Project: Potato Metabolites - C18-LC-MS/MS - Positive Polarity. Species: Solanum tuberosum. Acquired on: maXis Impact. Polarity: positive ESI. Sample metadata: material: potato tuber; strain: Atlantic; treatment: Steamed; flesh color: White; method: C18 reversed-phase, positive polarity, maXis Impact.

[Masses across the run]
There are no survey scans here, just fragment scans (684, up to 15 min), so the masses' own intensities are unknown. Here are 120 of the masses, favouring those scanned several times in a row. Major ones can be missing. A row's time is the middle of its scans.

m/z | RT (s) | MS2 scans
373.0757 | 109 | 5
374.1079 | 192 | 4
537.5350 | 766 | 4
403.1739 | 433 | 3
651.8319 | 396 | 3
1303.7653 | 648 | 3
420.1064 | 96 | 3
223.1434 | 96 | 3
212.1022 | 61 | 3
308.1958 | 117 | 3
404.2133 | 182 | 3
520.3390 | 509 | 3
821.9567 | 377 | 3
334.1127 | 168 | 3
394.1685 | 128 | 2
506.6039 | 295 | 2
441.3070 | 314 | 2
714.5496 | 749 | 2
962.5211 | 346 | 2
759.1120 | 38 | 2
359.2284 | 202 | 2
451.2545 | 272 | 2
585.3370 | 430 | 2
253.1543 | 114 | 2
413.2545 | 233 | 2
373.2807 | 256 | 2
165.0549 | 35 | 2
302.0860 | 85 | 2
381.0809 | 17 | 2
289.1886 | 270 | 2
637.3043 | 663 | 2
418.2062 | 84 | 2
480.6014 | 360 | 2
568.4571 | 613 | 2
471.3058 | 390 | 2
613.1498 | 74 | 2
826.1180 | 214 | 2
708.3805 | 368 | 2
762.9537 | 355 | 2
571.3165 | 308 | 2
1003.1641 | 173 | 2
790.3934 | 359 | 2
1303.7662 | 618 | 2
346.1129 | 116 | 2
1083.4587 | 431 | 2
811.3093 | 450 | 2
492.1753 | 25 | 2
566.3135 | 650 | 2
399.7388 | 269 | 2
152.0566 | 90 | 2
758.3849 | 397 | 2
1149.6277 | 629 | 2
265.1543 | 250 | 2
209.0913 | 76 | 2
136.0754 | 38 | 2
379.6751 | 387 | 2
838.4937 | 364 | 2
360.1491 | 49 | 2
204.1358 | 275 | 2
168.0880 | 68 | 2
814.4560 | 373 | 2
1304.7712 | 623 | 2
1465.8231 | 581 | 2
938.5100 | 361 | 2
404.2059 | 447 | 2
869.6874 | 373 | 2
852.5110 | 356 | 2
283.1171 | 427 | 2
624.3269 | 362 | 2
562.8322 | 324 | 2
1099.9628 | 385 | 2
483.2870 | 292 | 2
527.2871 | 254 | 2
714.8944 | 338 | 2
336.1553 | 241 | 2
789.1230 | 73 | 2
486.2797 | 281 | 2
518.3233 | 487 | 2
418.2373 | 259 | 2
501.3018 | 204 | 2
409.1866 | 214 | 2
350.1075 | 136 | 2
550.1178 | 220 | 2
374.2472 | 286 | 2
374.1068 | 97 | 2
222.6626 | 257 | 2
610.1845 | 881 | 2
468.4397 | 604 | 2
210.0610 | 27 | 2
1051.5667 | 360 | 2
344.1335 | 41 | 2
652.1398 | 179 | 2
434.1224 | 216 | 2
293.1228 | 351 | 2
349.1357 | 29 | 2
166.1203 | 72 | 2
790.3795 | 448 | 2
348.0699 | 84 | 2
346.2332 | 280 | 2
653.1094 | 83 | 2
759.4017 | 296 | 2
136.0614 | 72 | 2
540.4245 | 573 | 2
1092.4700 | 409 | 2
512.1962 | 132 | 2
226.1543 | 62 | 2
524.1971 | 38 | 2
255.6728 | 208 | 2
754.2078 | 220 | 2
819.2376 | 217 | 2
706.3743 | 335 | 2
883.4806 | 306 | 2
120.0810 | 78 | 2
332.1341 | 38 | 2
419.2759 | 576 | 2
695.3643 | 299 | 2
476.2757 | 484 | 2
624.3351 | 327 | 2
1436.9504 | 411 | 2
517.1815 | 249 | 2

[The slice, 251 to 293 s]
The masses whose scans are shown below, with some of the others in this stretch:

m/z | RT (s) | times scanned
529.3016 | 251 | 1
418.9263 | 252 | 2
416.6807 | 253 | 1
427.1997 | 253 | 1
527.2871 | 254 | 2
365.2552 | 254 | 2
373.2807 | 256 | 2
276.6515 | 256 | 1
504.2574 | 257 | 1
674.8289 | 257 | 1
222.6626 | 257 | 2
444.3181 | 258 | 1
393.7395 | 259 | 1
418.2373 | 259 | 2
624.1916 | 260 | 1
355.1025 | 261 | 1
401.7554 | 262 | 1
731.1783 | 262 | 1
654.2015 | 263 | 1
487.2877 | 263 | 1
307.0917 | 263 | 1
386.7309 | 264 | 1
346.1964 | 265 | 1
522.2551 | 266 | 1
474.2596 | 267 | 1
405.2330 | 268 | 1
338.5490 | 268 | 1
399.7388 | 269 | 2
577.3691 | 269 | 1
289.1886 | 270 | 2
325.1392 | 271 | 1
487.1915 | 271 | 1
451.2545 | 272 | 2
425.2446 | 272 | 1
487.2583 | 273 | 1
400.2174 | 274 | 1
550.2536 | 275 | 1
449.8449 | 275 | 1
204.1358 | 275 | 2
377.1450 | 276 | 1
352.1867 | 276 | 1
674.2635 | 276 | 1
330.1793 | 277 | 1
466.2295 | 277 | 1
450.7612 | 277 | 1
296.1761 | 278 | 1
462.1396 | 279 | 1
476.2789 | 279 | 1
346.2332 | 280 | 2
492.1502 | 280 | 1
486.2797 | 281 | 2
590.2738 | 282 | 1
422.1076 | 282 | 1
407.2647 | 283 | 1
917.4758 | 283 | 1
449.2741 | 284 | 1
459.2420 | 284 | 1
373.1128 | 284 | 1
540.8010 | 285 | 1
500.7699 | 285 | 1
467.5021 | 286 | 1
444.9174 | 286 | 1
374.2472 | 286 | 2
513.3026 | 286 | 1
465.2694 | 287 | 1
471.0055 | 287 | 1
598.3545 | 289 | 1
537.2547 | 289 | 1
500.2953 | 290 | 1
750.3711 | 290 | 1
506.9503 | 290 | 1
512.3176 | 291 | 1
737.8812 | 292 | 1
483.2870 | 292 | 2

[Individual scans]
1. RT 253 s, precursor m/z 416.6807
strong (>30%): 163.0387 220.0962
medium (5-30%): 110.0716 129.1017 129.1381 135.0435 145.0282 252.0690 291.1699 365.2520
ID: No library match. Formula: undetermined. By mass alone: 129.1381 C7H17N2+.

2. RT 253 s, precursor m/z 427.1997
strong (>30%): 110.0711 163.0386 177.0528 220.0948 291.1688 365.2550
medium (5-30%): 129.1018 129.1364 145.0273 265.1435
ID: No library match. Formula: undetermined.

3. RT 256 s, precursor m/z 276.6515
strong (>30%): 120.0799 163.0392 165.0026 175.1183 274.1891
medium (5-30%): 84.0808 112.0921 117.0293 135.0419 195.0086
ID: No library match. Formula: undetermined.

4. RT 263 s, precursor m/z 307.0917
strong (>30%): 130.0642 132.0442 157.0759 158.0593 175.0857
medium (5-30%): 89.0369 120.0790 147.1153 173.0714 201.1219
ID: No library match. Formula: undetermined. By mass alone: 130.0642 C9H8N+. Often a marker: 130.0642 (indole methylene); isomers are possible.

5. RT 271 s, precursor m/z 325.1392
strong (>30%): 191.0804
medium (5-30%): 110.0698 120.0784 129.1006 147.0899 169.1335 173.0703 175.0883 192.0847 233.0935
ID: [M+H]+ of C15H20N2O6; best candidate, uncertain: Quinoxalinedione + 2Methyl +, Cc1cc2[nH]c(=O)c(=O)n(CC(O)C(O)C(O)CO)c2cc1C.
Candidates for C15H20N2O6 [M+H]+, with the chance of each:
Quinoxalinedione + 2Methyl +, Cc1cc2[nH]c(=O)c(=O)n(CC(O)C(O)C(O)CO)c2cc1C, p=0.67
Cc1cc2[nH]c(=O)c(=O)[nH]c2c(CC(O)C(O)C(O)CO)c1C, p=0.04
other, p=0.29
Peak assignments:
169.1335 C9H17N2O+
173.0703 C10H9N2O+
191.0804 C10H11N2O2+

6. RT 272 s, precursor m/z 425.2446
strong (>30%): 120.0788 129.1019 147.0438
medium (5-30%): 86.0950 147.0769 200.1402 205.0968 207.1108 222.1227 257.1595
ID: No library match. Formula: undetermined. By mass alone: 86.0950 C5H12N+. Often a marker: 86.0950 (leucine or isoleucine immonium); isomers are possible.

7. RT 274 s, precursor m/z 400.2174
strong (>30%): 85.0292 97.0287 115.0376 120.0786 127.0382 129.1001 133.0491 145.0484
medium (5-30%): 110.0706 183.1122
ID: Tentative composition C16H34NO10+.
Candidates for C16H30O10 [M+NH4]+, with the chance of each:
CC(C)CCOC1OC(COC2OCC(O)C(O)C2O)C(O)C(O)C1O, p=0.10
CCC(C)COC1OC(COC2OC(CO)C(O)C2O)C(O)C(O)C1O, p=0.05
CCCC(C)OC1OC(COC2OCC(O)C(O)C2O)C(O)C(O)C1O, p=0.04
CCCCCOC1OC(COC2OCC(O)(CO)C2O)C(O)C(O)C1O, p=0.04
CCCCCOC1OC(COC2OCC(O)C(O)C2O)C(O)C(O)C1O (in silico), p=0.04
other, p=0.73
Peak assignments:
85.0292 C4H5O2+
97.0287 C5H5O2+
115.0376 C5H7O3+
127.0382 C6H7O3+
133.0491 C5H9O4+
145.0484 C6H9O4+

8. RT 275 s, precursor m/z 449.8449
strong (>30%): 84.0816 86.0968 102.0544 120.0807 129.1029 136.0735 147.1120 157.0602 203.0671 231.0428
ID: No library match. Formula: undetermined. By mass alone: 147.1120 C6H15N2O2+, 102.0544 C4H8NO2+, 86.0968 C5H12N+, 84.0816 C5H10N+. Often a marker: 86.0968 (leucine or isoleucine immonium), 84.0816 (lysine or pipecolate immonium); isomers are possible.

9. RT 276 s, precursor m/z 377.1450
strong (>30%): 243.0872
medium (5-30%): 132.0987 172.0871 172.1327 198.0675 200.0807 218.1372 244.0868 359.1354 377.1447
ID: [M+H]+ of C17H20N4O6; best candidate, uncertain: Riboflavin, Cc1cc2nc3c(=O)[nH]c(=O)nc-3n(CC(O)C(O)C(O)CO)c2cc1C. Class: Pteridines and derivatives.
Candidates for C17H20N4O6 [M+H]+, with the chance of each:
Riboflavin, Cc1cc2nc3c(=O)[nH]c(=O)nc-3n(CC(O)C(O)C(O)CO)c2cc1C, p=0.66
Cc1cc2nc(-c3nnco3)c(=O)n(CC(O)C(O)C(O)CO)c2cc1C, p=0.09
Cc1cc2nc3[nH]c(=O)n(CC(O)C(O)C(O)CO)c(=O)c3nc2cc1C, p=0.07
Cc1cccc2c1nc1c(=O)n(C)c(=O)nc-1n2CC(O)C(O)C(O)CO, p=0.04
other, p=0.14
Peak assignments:
172.0871 C10H10N3+
198.0675 C13H10O2+•
200.0807 C11H10N3O+
244.0868 C16H10N3+
359.1354 C17H19N4O5+ loss of H2O
377.1447 C17H21N4O6+ precursor

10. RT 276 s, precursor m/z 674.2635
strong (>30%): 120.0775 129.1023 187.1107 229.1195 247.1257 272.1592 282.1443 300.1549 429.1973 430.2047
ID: Tentative composition C30H44NO16+.
Peak assignments:
187.1107 C13H15O+
282.1443 C15H22O5+•
300.1549 C15H24O6+•
429.1973 C17H33O12+
430.2047 C20H32NO9+

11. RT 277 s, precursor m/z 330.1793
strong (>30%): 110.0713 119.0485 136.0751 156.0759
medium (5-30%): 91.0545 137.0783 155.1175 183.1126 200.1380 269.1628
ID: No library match. Formula: undetermined. By mass alone: 91.0545 C7H7+. Often a marker: 91.0545 (benzyl or tropylium); isomers are possible.

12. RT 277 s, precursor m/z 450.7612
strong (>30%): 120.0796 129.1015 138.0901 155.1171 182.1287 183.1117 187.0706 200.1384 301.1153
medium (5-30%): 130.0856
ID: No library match. Formula: undetermined.

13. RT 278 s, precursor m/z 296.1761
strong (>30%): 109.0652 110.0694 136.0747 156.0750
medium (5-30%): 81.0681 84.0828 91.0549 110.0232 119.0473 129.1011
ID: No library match. Formula: undetermined. By mass alone: 109.0652 C7H9O+, 91.0549 C7H7+. Often a marker: 91.0549 (benzyl or tropylium); isomers are possible.

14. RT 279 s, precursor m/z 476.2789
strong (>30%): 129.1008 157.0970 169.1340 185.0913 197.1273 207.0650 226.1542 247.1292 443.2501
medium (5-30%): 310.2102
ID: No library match. Candidate ion formulas, none certain: C22H42N3O6S+, score 0.08. By mass alone: 169.1340 C9H17N2O+.

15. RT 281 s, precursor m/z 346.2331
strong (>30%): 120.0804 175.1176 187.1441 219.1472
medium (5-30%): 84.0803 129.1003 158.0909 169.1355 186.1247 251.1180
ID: Likely formula C16H31N3O5 ([M+H]+, ion C16H32N3O5+). Class: Polypeptides. This scan alone may not settle the call.
Candidates for C16H31N3O5 [M+H]+, with the chance of each:
Thr-Ile-Leu, CCC(C)C(NC(=O)C(N)C(C)O)C(=O)NC(CC(C)C)C(=O)O, p=0.09
Thr-Ile-Ile, CCC(C)C(NC(=O)C(NC(=O)C(N)C(C)O)C(C)CC)C(=O)O, p=0.07
Thr-Leu-Ile, CCC(C)C(NC(=O)C(CC(C)C)NC(=O)C(N)C(C)O)C(=O)O, p=0.05
Thr-Leu-Leu, CC(C)CC(NC(=O)C(CC(C)C)NC(=O)C(N)C(C)O)C(=O)O, p=0.04
other, p=0.75
Peak assignments:
84.0803 C5H10N+
158.0909 C6H12N3O2+
187.1441 C9H19N2O2+
219.1472 C13H19N2O+

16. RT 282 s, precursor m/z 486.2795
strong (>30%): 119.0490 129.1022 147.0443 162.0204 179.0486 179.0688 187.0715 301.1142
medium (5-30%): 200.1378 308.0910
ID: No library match. Formula: undetermined.

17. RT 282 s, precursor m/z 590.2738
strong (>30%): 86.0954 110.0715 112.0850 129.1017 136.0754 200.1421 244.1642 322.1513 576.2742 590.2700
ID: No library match. Formula: undetermined. By mass alone: 86.0954 C5H12N+. Often a marker: 86.0954 (leucine or isoleucine immonium); isomers are possible.

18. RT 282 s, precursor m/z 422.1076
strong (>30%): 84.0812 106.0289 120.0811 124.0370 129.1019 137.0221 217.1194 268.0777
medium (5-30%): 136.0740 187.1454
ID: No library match. Formula: undetermined. By mass alone: 84.0812 C5H10N+. Often a marker: 84.0812 (lysine or pipecolate immonium); isomers are possible.

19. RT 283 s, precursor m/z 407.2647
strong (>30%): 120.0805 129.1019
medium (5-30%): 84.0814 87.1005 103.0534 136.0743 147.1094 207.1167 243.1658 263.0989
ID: Likely formula C21H34N4O4 ([M+H]+, ion C21H35N4O4+).
Candidates for C21H34N4O4 [M+H]+, with the chance of each:
phenylalanylleucyllysine, CC(C)CC(NC(=O)C(N)Cc1ccccc1)C(=O)NC(CCCCN)C(=O)O, p=0.15
FIK, CCC(C)C(NC(=O)C(N)Cc1ccccc1)C(=O)NC(CCCCN)C(=O)O, p=0.08
Phe-Lys-Ile, CCC(C)C(NC(=O)C(CCCCN)NC(=O)C(N)Cc1ccccc1)C(=O)O, p=0.07
Phe-Lys-Leu, CC(C)CC(NC(=O)C(CCCCN)NC(=O)C(N)Cc1ccccc1)C(=O)O, p=0.05
Lys-Phe-Leu, CC(C)CC(NC(=O)C(Cc1ccccc1)NC(=O)C(N)CCCCN)C(=O)O, p=0.05
other, p=0.60
Peak assignments:
84.0814 C5H10N+
103.0534 C8H7+
136.0743 C8H10NO+
207.1167 C16H15+

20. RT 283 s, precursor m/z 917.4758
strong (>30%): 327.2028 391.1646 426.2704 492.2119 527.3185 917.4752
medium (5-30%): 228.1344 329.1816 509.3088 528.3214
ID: Likely formula C39H68N10O13S ([M+H]+, ion C39H69N10O13S+). This scan alone may not settle the call.
Candidates for C39H68N10O13S [M+H]+, with the chance of each:
CSCCC(NC(=O)C(CO)NC(=O)C1CCCN1C(=O)C(NC(=O)C(NC(=O)C(CCC(N)=O)NC(=O)C(NC(=O)C(N)C(C)C)C(C)C)C(C)C)C(C)O)C(=O)NCC(=O)O (in silico), p=0.11
other, p=0.89

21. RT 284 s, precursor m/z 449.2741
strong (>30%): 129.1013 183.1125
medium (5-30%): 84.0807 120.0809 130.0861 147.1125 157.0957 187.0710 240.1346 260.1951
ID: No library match. Formula: undetermined. By mass alone: 84.0807 C5H10N+. Often a marker: 84.0807 (lysine or pipecolate immonium); isomers are possible.

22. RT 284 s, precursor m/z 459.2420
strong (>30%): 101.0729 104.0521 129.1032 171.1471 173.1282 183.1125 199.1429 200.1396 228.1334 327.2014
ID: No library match. Formula: undetermined. Precursor loses C5H8O4 to 327.2014.

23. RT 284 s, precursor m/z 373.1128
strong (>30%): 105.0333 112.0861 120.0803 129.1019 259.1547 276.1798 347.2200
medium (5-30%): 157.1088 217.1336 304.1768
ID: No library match. Formula: undetermined.

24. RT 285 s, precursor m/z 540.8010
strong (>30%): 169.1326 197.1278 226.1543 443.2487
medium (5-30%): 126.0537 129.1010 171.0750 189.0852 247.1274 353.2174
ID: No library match. Formula: undetermined.

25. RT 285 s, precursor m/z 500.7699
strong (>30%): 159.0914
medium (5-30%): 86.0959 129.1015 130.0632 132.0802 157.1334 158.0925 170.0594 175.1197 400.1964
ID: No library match. Formula: undetermined. By mass alone: 132.0802 C9H10N+, 86.0959 C5H12N+.

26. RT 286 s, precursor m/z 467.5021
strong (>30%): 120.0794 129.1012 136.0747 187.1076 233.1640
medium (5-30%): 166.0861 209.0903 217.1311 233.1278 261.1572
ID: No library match. Formula: undetermined.

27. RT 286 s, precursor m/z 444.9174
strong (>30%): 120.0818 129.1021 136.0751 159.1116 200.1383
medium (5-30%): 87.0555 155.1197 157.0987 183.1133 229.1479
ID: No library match. Formula: undetermined. By mass alone: 87.0555 C3H7N2O+.

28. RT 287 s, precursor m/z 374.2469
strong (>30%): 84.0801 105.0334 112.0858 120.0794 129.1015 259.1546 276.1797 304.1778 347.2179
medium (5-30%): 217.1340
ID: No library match. Formula: undetermined. By mass alone: 84.0801 C5H10N+. Often a marker: 84.0801 (lysine or pipecolate immonium); isomers are possible.

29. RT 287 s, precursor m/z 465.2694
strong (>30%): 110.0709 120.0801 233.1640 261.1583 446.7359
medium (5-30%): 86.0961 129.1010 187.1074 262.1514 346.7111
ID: Likely formula C23H36N4O6 ([M+H]+, ion C23H37N4O6+). This scan alone may not settle the call.
Peak assignments:
86.0961 C5H12N+
110.0709 C5H8N3+
187.1074 C8H15N2O3+
233.1640 C14H21N2O+
261.1583 C15H21N2O2+

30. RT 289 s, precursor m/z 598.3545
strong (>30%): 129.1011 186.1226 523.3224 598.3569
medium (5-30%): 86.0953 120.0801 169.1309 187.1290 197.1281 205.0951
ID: Likely formula C27H47N7O8 ([M+H]+, ion C27H48N7O8+). This scan alone may not settle the call.
Peak assignments:
86.0953 C5H12N+
186.1226 C8H16N3O2+
187.1290 C6H15N6O+
197.1281 C10H17N2O2+
523.3224 C25H43N6O6+ loss of C2H5NO2
598.3569 C27H48N7O8+ precursor

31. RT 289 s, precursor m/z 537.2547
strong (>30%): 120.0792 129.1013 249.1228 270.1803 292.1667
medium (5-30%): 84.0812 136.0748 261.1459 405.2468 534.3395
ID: Likely formula C25H36N4O9 ([M+H]+, ion C25H37N4O9+). Class: Polypeptides. This scan alone may not settle the call.
Peak assignments:
84.0812 C5H10N+
136.0748 C8H10NO+
249.1228 C13H17N2O3+
270.1803 C13H24N3O3+

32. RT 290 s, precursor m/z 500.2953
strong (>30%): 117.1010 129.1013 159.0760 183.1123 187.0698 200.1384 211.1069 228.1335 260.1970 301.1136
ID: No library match. Formula: undetermined. By mass alone: 117.1010 C5H13N2O+.

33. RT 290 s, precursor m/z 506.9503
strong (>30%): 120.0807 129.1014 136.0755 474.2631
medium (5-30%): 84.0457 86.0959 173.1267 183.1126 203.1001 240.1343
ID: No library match. Formula: undetermined. By mass alone: 86.0959 C5H12N+. Often a marker: 86.0959 (leucine or isoleucine immonium); isomers are possible.

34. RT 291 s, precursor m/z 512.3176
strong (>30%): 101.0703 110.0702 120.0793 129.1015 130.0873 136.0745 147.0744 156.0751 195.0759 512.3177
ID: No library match. Formula: undetermined. By mass alone: 101.0703 C4H9N2O+.

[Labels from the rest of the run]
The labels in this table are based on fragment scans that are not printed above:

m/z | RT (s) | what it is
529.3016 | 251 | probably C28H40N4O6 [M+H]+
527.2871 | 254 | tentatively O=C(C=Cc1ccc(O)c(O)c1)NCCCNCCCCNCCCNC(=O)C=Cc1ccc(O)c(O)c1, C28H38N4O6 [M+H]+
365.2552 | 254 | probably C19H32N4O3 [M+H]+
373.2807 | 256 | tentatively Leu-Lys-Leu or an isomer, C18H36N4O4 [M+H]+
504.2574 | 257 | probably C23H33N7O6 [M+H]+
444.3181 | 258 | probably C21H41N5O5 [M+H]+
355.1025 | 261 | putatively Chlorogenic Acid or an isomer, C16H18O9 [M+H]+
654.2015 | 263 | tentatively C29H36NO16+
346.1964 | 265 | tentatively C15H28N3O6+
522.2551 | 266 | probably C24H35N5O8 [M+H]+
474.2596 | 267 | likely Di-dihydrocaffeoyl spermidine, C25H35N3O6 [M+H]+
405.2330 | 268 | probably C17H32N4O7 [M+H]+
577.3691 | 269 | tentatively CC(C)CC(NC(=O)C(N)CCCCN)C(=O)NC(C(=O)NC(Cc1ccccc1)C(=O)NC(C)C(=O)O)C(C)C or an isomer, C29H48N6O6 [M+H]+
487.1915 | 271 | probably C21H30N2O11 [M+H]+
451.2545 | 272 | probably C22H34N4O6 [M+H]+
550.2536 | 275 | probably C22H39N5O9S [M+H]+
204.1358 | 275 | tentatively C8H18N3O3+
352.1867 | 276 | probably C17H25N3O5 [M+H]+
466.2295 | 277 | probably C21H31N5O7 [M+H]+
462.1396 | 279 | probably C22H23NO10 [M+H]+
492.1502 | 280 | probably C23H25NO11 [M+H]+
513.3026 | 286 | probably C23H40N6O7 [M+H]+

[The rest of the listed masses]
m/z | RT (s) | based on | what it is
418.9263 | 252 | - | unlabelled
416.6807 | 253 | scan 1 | unlabelled
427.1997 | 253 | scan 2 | unlabelled
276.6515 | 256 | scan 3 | unlabelled
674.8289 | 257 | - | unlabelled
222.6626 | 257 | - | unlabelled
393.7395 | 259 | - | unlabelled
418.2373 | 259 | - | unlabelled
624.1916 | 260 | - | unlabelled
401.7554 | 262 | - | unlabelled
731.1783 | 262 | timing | probably [2M+Na]+ of the molecule that gives 355.1025 (putatively Chlorogenic Acid or an isomer)
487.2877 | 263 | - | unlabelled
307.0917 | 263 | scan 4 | unlabelled
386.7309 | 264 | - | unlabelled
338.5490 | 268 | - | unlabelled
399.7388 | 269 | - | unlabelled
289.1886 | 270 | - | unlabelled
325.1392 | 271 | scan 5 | tentatively Quinoxalinedione + 2Methyl +, C15H20N2O6 [M+H]+
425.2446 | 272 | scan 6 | unlabelled
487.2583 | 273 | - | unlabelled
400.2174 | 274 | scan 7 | tentatively C16H34NO10+
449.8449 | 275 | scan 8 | unlabelled
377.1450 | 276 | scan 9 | tentatively Riboflavin, C17H20N4O6 [M+H]+
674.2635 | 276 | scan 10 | tentatively C30H44NO16+
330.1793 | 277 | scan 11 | unlabelled
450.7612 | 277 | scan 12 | unlabelled
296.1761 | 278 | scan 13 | unlabelled
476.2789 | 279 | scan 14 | unlabelled
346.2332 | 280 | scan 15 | probably C16H31N3O5 [M+H]+
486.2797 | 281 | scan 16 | unlabelled
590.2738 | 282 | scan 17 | unlabelled
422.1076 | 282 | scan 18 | unlabelled
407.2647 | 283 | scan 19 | probably C21H34N4O4 [M+H]+
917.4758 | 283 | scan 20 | probably C39H68N10O13S [M+H]+
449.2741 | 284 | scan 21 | unlabelled
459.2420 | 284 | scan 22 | unlabelled
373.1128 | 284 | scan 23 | unlabelled
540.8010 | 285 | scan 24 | unlabelled
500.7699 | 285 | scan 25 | unlabelled
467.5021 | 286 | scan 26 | unlabelled
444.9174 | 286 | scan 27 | unlabelled
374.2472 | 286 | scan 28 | unlabelled
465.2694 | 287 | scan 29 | probably C23H36N4O6 [M+H]+
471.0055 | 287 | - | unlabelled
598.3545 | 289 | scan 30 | probably C27H47N7O8 [M+H]+
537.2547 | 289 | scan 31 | probably C25H36N4O9 [M+H]+
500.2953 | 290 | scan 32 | unlabelled
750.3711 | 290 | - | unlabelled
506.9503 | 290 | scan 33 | unlabelled
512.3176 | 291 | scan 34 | unlabelled
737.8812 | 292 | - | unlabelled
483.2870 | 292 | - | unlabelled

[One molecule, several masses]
- At 261 s, 2 masses probably come from one molecule, putatively Chlorogenic Acid or an isomer (C16H18O9): 355.1025 [M+H]+ and 731.1783 [2M+Na]+.